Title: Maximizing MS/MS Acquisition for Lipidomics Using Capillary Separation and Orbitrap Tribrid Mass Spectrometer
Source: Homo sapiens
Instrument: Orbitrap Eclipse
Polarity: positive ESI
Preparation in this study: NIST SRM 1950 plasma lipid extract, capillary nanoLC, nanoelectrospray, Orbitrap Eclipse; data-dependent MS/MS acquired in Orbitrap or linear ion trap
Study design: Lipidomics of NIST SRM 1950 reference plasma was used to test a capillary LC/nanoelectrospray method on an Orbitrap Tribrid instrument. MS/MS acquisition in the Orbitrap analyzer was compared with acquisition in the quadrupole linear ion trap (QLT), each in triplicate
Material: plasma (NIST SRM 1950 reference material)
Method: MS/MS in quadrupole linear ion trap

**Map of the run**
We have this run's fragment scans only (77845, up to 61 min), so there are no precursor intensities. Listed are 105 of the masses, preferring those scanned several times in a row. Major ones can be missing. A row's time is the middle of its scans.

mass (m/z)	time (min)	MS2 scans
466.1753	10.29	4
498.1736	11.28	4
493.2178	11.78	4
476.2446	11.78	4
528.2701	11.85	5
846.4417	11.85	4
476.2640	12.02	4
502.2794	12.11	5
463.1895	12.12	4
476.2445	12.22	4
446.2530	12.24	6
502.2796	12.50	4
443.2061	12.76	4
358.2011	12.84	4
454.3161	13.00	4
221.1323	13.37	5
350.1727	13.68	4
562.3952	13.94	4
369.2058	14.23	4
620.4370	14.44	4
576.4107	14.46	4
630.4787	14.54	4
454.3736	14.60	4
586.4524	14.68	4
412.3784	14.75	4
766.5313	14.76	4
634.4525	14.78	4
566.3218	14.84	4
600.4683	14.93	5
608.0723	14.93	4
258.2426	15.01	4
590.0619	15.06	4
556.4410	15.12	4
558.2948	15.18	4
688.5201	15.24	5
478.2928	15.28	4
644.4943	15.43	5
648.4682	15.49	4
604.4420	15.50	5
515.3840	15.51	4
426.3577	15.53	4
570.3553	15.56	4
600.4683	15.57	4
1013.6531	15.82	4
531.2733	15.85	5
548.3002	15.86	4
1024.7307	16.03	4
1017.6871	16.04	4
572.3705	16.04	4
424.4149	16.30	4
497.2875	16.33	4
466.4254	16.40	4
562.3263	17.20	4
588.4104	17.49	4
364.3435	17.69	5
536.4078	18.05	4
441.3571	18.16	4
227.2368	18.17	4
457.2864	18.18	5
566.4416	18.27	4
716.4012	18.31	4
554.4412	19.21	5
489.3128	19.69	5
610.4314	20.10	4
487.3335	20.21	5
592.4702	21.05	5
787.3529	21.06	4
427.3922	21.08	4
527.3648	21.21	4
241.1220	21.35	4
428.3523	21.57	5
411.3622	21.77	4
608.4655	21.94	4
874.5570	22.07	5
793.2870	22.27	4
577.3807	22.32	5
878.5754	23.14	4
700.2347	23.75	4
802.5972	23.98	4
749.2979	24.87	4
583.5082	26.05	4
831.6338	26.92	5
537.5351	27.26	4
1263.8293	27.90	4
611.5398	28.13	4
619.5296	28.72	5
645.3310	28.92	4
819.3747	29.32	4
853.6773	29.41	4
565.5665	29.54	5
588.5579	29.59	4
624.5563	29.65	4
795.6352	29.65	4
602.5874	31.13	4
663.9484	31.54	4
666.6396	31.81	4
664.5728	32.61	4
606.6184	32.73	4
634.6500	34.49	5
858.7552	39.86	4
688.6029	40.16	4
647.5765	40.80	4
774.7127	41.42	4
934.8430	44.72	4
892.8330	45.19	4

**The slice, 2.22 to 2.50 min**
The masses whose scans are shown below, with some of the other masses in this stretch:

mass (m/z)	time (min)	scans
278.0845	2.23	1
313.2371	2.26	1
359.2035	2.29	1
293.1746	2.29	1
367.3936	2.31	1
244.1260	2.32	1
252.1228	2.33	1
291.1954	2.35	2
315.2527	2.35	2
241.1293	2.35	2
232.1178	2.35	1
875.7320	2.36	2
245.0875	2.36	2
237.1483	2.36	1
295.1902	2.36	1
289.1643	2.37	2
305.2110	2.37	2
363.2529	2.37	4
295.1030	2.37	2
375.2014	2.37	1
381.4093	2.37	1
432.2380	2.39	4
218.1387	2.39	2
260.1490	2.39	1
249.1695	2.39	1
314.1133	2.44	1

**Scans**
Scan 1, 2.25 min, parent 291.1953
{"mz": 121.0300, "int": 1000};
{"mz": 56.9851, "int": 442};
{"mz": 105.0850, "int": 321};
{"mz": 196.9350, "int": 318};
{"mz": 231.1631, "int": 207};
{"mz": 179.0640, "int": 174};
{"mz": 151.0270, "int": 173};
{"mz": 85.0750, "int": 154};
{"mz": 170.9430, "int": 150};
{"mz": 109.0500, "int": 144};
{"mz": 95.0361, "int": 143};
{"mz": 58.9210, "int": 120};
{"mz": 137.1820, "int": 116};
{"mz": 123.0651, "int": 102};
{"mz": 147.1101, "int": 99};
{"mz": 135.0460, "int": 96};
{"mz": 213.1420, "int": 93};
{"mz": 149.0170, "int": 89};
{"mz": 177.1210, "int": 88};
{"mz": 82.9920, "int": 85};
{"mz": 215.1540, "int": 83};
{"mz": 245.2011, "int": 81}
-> Best ion formula, uncertain: C18H27O3+. This scan alone may not settle the call. Much of the strong signal is not assigned to this ion.

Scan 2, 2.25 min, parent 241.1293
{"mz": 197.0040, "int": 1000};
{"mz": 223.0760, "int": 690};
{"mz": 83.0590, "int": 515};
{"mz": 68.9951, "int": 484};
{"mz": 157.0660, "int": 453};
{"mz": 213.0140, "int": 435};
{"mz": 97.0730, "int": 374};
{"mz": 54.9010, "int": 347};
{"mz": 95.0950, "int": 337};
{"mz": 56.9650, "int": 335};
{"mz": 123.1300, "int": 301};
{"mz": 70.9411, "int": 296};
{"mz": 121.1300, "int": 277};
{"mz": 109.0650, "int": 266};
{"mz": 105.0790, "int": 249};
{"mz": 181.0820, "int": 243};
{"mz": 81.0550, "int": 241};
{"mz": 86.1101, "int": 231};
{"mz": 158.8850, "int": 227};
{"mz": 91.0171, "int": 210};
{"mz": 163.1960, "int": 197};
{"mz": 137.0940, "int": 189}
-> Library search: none. Formula: undetermined.

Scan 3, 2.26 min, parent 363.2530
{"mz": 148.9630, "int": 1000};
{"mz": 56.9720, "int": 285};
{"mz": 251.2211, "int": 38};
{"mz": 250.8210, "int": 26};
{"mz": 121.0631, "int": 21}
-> Ion formula C22H35O4+; adduct and structure open. This scan alone may not settle the call. Much of the strong signal is not assigned to this ion.

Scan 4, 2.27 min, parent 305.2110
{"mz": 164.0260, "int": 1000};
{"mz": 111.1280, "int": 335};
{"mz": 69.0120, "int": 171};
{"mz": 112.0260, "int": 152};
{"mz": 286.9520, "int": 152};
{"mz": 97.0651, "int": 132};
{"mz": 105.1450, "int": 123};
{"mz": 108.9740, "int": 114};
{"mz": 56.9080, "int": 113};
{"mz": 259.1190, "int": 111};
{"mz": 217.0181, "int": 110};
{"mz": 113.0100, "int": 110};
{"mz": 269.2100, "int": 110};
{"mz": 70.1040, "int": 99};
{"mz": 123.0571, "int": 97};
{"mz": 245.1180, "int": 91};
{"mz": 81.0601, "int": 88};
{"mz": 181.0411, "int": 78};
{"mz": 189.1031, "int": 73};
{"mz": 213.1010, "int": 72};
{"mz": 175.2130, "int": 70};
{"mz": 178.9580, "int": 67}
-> Best ion formula, uncertain: C19H29O3+.

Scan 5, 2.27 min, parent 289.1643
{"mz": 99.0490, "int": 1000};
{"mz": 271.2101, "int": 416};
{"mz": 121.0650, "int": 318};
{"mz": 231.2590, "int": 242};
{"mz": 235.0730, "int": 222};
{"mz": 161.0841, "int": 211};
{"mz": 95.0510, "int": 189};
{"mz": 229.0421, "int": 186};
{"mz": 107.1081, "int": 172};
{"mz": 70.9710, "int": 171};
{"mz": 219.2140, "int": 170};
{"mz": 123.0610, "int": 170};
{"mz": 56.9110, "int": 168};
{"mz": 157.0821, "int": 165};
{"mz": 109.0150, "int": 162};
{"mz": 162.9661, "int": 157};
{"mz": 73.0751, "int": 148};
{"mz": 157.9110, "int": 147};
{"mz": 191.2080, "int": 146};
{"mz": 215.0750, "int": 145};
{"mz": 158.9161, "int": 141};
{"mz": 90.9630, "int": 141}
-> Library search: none. Formula: undetermined.

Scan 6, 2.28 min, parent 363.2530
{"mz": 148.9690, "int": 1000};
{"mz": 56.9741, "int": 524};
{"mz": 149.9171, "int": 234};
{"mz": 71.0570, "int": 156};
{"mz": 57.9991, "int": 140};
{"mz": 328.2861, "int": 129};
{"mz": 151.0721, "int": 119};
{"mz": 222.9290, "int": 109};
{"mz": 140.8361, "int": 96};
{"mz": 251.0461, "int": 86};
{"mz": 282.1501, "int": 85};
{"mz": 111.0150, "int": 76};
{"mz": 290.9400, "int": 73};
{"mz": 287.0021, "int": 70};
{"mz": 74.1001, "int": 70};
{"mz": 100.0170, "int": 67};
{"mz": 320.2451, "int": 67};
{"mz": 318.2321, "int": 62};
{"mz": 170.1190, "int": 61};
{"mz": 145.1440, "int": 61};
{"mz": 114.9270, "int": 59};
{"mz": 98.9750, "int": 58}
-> Best ion formula, uncertain: C22H35O4+. Much of the strong signal is not assigned to this ion.

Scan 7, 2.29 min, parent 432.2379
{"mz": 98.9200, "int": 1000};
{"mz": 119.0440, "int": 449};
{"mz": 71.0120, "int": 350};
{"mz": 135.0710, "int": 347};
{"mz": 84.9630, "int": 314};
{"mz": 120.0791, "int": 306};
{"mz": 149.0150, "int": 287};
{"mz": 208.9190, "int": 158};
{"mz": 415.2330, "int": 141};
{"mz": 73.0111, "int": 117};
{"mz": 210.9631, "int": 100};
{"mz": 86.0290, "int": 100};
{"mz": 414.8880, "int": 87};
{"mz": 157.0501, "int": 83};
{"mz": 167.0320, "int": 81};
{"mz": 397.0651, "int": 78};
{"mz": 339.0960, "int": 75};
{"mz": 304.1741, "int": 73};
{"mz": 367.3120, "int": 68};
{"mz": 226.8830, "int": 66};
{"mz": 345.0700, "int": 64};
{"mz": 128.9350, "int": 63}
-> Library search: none. Formula: undetermined.

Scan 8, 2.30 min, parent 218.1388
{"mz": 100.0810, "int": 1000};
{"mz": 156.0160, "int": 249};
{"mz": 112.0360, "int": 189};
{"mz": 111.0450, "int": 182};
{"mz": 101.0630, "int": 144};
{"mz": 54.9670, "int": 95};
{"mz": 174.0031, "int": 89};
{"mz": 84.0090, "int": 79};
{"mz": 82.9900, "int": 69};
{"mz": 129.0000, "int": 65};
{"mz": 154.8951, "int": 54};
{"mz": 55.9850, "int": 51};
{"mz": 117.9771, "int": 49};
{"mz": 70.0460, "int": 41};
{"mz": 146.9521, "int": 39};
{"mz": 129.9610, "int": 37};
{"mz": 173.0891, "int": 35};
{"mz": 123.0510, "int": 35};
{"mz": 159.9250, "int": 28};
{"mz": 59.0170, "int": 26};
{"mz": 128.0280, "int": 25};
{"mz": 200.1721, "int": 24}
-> Best ion formula, uncertain: C10H20NO4+. Much of the strong signal is not assigned to this ion.

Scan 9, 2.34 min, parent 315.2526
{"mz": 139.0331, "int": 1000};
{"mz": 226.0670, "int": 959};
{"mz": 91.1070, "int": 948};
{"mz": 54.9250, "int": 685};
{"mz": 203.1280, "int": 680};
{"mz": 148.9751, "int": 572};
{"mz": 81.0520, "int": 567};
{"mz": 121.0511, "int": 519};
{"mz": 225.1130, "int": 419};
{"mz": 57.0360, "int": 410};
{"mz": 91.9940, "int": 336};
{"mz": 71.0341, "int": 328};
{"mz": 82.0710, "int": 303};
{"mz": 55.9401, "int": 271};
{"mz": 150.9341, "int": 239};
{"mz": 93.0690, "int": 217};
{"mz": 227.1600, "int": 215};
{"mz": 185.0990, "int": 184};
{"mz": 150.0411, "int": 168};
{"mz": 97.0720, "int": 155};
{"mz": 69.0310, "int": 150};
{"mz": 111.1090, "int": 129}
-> Best ion formula, uncertain: C18H35O4+. Much of the strong signal is not assigned to this ion.

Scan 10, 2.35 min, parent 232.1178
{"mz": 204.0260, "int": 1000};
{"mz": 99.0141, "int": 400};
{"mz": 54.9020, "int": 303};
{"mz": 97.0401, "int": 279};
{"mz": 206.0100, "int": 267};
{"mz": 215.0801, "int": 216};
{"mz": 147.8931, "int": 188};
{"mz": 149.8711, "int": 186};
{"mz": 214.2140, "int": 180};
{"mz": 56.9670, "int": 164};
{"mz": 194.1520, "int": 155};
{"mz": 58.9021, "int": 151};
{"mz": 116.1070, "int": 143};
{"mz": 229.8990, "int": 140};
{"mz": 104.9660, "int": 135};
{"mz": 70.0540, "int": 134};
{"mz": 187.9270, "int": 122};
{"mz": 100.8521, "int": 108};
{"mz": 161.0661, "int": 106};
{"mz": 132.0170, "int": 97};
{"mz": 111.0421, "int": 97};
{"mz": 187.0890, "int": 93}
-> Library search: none. Formula: undetermined.

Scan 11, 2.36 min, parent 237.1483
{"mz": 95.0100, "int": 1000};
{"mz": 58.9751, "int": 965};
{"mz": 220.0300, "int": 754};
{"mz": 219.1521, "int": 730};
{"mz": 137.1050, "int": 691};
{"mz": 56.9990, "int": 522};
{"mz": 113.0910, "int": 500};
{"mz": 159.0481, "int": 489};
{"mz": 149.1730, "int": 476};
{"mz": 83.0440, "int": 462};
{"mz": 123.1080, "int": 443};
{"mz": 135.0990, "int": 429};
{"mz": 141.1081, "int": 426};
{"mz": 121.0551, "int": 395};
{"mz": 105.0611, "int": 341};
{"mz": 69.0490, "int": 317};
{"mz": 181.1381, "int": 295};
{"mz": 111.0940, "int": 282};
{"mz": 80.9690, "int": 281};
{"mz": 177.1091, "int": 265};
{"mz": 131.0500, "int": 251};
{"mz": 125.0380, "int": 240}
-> Best ion formula, uncertain: C14H21O3+. Much of the strong signal is not assigned to this ion.

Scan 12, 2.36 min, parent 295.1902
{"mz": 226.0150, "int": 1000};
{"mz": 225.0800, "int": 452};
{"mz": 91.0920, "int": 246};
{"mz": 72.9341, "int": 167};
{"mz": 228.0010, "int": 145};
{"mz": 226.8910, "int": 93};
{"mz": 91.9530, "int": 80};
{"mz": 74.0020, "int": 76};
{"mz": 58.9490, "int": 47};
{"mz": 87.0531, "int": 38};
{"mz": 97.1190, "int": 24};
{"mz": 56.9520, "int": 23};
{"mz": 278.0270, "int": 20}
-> Likely siloxane background ion. This scan alone may not settle the call.

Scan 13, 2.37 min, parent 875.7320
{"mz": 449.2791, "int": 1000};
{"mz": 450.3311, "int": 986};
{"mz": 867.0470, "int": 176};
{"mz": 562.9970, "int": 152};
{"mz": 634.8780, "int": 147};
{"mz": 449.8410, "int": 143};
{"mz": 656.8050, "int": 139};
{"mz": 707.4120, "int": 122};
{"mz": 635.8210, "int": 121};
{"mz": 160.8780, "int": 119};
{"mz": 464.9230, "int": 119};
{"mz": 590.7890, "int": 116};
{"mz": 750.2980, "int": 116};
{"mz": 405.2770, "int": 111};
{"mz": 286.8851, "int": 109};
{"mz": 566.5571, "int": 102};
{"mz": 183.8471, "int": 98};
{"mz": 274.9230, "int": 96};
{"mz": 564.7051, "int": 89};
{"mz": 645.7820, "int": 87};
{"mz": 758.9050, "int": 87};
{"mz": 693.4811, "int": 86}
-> Best ion formula, uncertain: C52H100NaO8+. Another ion of the same compound would help confirm this.

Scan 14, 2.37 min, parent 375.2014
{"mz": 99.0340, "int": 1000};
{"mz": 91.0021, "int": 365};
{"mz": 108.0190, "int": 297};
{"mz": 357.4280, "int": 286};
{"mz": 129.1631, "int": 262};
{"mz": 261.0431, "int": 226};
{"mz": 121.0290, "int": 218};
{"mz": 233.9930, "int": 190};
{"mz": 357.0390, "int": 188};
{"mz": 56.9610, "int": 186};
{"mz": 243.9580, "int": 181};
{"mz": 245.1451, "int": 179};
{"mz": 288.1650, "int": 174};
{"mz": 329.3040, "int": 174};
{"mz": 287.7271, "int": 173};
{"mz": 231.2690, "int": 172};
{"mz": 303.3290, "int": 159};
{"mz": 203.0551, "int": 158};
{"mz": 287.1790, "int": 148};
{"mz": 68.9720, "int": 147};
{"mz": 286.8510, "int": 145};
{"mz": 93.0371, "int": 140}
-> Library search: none. Formula: undetermined.

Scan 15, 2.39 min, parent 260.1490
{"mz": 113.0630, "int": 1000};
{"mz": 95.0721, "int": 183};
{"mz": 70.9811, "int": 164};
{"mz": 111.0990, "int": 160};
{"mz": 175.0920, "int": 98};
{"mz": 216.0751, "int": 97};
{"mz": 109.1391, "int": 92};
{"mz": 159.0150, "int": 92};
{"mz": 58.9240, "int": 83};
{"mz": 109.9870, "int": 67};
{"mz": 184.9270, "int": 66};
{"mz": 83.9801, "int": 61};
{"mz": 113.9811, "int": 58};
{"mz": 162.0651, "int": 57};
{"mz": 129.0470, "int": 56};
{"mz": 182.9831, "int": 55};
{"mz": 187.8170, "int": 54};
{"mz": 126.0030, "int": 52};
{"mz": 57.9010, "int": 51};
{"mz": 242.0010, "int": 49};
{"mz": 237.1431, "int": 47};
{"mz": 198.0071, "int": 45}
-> Best ion formula, uncertain: C12H22NO5+. Much of the strong signal is not assigned to this ion.

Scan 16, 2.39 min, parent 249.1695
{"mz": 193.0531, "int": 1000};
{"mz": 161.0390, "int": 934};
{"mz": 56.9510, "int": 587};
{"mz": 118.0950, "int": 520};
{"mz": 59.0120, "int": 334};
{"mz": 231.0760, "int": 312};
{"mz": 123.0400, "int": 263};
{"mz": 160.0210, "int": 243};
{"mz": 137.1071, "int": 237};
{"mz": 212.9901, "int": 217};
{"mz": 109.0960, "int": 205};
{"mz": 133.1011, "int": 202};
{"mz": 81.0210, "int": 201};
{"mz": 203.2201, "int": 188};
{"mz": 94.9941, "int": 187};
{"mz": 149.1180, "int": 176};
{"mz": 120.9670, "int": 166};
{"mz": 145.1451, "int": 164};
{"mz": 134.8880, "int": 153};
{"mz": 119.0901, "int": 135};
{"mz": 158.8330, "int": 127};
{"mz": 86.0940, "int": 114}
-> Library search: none. Formula: undetermined.

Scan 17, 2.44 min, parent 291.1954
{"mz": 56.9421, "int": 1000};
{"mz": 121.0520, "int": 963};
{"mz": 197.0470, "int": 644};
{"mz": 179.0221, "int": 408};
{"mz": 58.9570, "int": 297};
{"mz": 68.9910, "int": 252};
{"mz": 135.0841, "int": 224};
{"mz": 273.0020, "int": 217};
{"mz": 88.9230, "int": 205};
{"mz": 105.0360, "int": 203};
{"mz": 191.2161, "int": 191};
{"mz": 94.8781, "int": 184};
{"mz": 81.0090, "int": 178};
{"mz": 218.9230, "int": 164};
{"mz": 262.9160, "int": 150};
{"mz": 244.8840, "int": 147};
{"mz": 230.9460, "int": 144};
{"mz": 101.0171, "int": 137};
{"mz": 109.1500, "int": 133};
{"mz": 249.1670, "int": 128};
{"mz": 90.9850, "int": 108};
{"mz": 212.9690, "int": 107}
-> Best ion formula, uncertain: C18H27O3+. This scan alone may not settle the call. Much of the strong signal is not assigned to this ion.

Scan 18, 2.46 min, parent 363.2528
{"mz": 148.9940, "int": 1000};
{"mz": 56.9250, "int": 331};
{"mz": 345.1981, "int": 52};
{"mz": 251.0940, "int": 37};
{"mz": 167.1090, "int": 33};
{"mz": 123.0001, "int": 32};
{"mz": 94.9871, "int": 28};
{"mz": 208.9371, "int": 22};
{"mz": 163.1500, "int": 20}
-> Ion formula C22H35O4+; adduct and structure open. This scan alone may not settle the call. Much of the strong signal is not assigned to this ion.

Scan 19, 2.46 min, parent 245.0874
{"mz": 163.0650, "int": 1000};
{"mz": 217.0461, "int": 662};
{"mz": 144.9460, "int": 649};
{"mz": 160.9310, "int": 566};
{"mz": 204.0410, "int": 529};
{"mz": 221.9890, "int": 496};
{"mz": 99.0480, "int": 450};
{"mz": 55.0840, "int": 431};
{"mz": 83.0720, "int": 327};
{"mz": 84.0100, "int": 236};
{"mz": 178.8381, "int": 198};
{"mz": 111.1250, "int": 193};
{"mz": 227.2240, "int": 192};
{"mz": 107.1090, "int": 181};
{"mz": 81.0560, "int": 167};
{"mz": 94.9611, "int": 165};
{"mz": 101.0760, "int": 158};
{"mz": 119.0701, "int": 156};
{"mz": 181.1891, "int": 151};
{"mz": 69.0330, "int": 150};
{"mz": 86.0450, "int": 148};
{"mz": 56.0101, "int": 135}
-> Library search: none. Formula: undetermined.

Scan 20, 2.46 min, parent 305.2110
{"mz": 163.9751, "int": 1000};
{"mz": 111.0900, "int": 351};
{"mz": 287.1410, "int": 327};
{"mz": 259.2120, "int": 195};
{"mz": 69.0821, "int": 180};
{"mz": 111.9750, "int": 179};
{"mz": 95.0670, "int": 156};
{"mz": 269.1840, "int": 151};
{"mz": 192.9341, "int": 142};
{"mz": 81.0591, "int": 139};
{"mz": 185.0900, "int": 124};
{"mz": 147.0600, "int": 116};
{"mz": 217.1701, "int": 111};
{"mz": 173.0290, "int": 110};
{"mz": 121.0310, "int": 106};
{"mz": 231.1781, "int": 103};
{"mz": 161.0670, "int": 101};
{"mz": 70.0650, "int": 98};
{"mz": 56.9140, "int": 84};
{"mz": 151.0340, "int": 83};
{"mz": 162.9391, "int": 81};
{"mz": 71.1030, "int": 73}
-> Best ion formula, uncertain: C19H29O3+. This scan alone may not settle the call. Much of the strong signal is not assigned to this ion.

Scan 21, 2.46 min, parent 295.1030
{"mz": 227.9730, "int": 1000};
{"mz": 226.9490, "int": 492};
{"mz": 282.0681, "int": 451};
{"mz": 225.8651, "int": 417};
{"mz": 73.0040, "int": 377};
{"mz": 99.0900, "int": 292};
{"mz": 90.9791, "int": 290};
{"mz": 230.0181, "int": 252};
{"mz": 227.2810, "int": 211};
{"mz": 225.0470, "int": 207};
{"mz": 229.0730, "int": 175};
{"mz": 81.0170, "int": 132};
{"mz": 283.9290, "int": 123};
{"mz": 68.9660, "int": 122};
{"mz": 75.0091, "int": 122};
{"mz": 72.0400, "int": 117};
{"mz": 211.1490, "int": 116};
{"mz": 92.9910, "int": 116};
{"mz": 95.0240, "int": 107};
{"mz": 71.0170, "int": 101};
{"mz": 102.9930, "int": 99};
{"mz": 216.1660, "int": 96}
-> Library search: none. Formula: undetermined.

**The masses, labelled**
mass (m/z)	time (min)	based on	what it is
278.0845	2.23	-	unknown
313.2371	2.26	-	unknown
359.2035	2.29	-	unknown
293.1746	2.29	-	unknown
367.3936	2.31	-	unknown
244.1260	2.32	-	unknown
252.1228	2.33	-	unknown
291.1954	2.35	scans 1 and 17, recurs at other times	tentatively C18H27O3+ (the spectrum may be mixed) (perhaps background, or a peak's tail)
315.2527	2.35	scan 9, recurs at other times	tentatively C18H35O4+ (the spectrum may be mixed) (perhaps background, or a peak's tail)
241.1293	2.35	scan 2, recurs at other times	unknown (perhaps background, or a peak's tail)
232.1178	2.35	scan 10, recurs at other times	unknown (perhaps background, or a peak's tail)
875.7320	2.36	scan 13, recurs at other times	tentatively C52H100NaO8+ (perhaps background, or a peak's tail)
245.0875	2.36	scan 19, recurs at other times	unknown (perhaps background, or a peak's tail)
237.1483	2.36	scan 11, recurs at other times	tentatively C14H21O3+ (the spectrum may be mixed) (perhaps background, or a peak's tail)
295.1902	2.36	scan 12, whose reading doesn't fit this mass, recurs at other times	unknown (perhaps background, or a peak's tail)
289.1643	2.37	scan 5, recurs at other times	unknown (perhaps background, or a peak's tail)
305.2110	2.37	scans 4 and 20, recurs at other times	tentatively C19H29O3+ (perhaps background, or a peak's tail)
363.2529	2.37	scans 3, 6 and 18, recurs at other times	probably C22H35O4+ (the spectrum may be mixed) (perhaps background, or a peak's tail)
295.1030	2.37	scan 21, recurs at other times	unknown (perhaps background, or a peak's tail)
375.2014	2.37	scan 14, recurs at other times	unknown (perhaps background, or a peak's tail)
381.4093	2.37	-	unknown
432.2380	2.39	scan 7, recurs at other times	unknown (perhaps background, or a peak's tail)
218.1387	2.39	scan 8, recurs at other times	tentatively C10H20NO4+ (the spectrum may be mixed) (perhaps background, or a peak's tail)
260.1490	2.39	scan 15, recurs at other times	tentatively C12H22NO5+ (the spectrum may be mixed) (perhaps background, or a peak's tail)
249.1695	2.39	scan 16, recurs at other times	unknown (perhaps background, or a peak's tail)
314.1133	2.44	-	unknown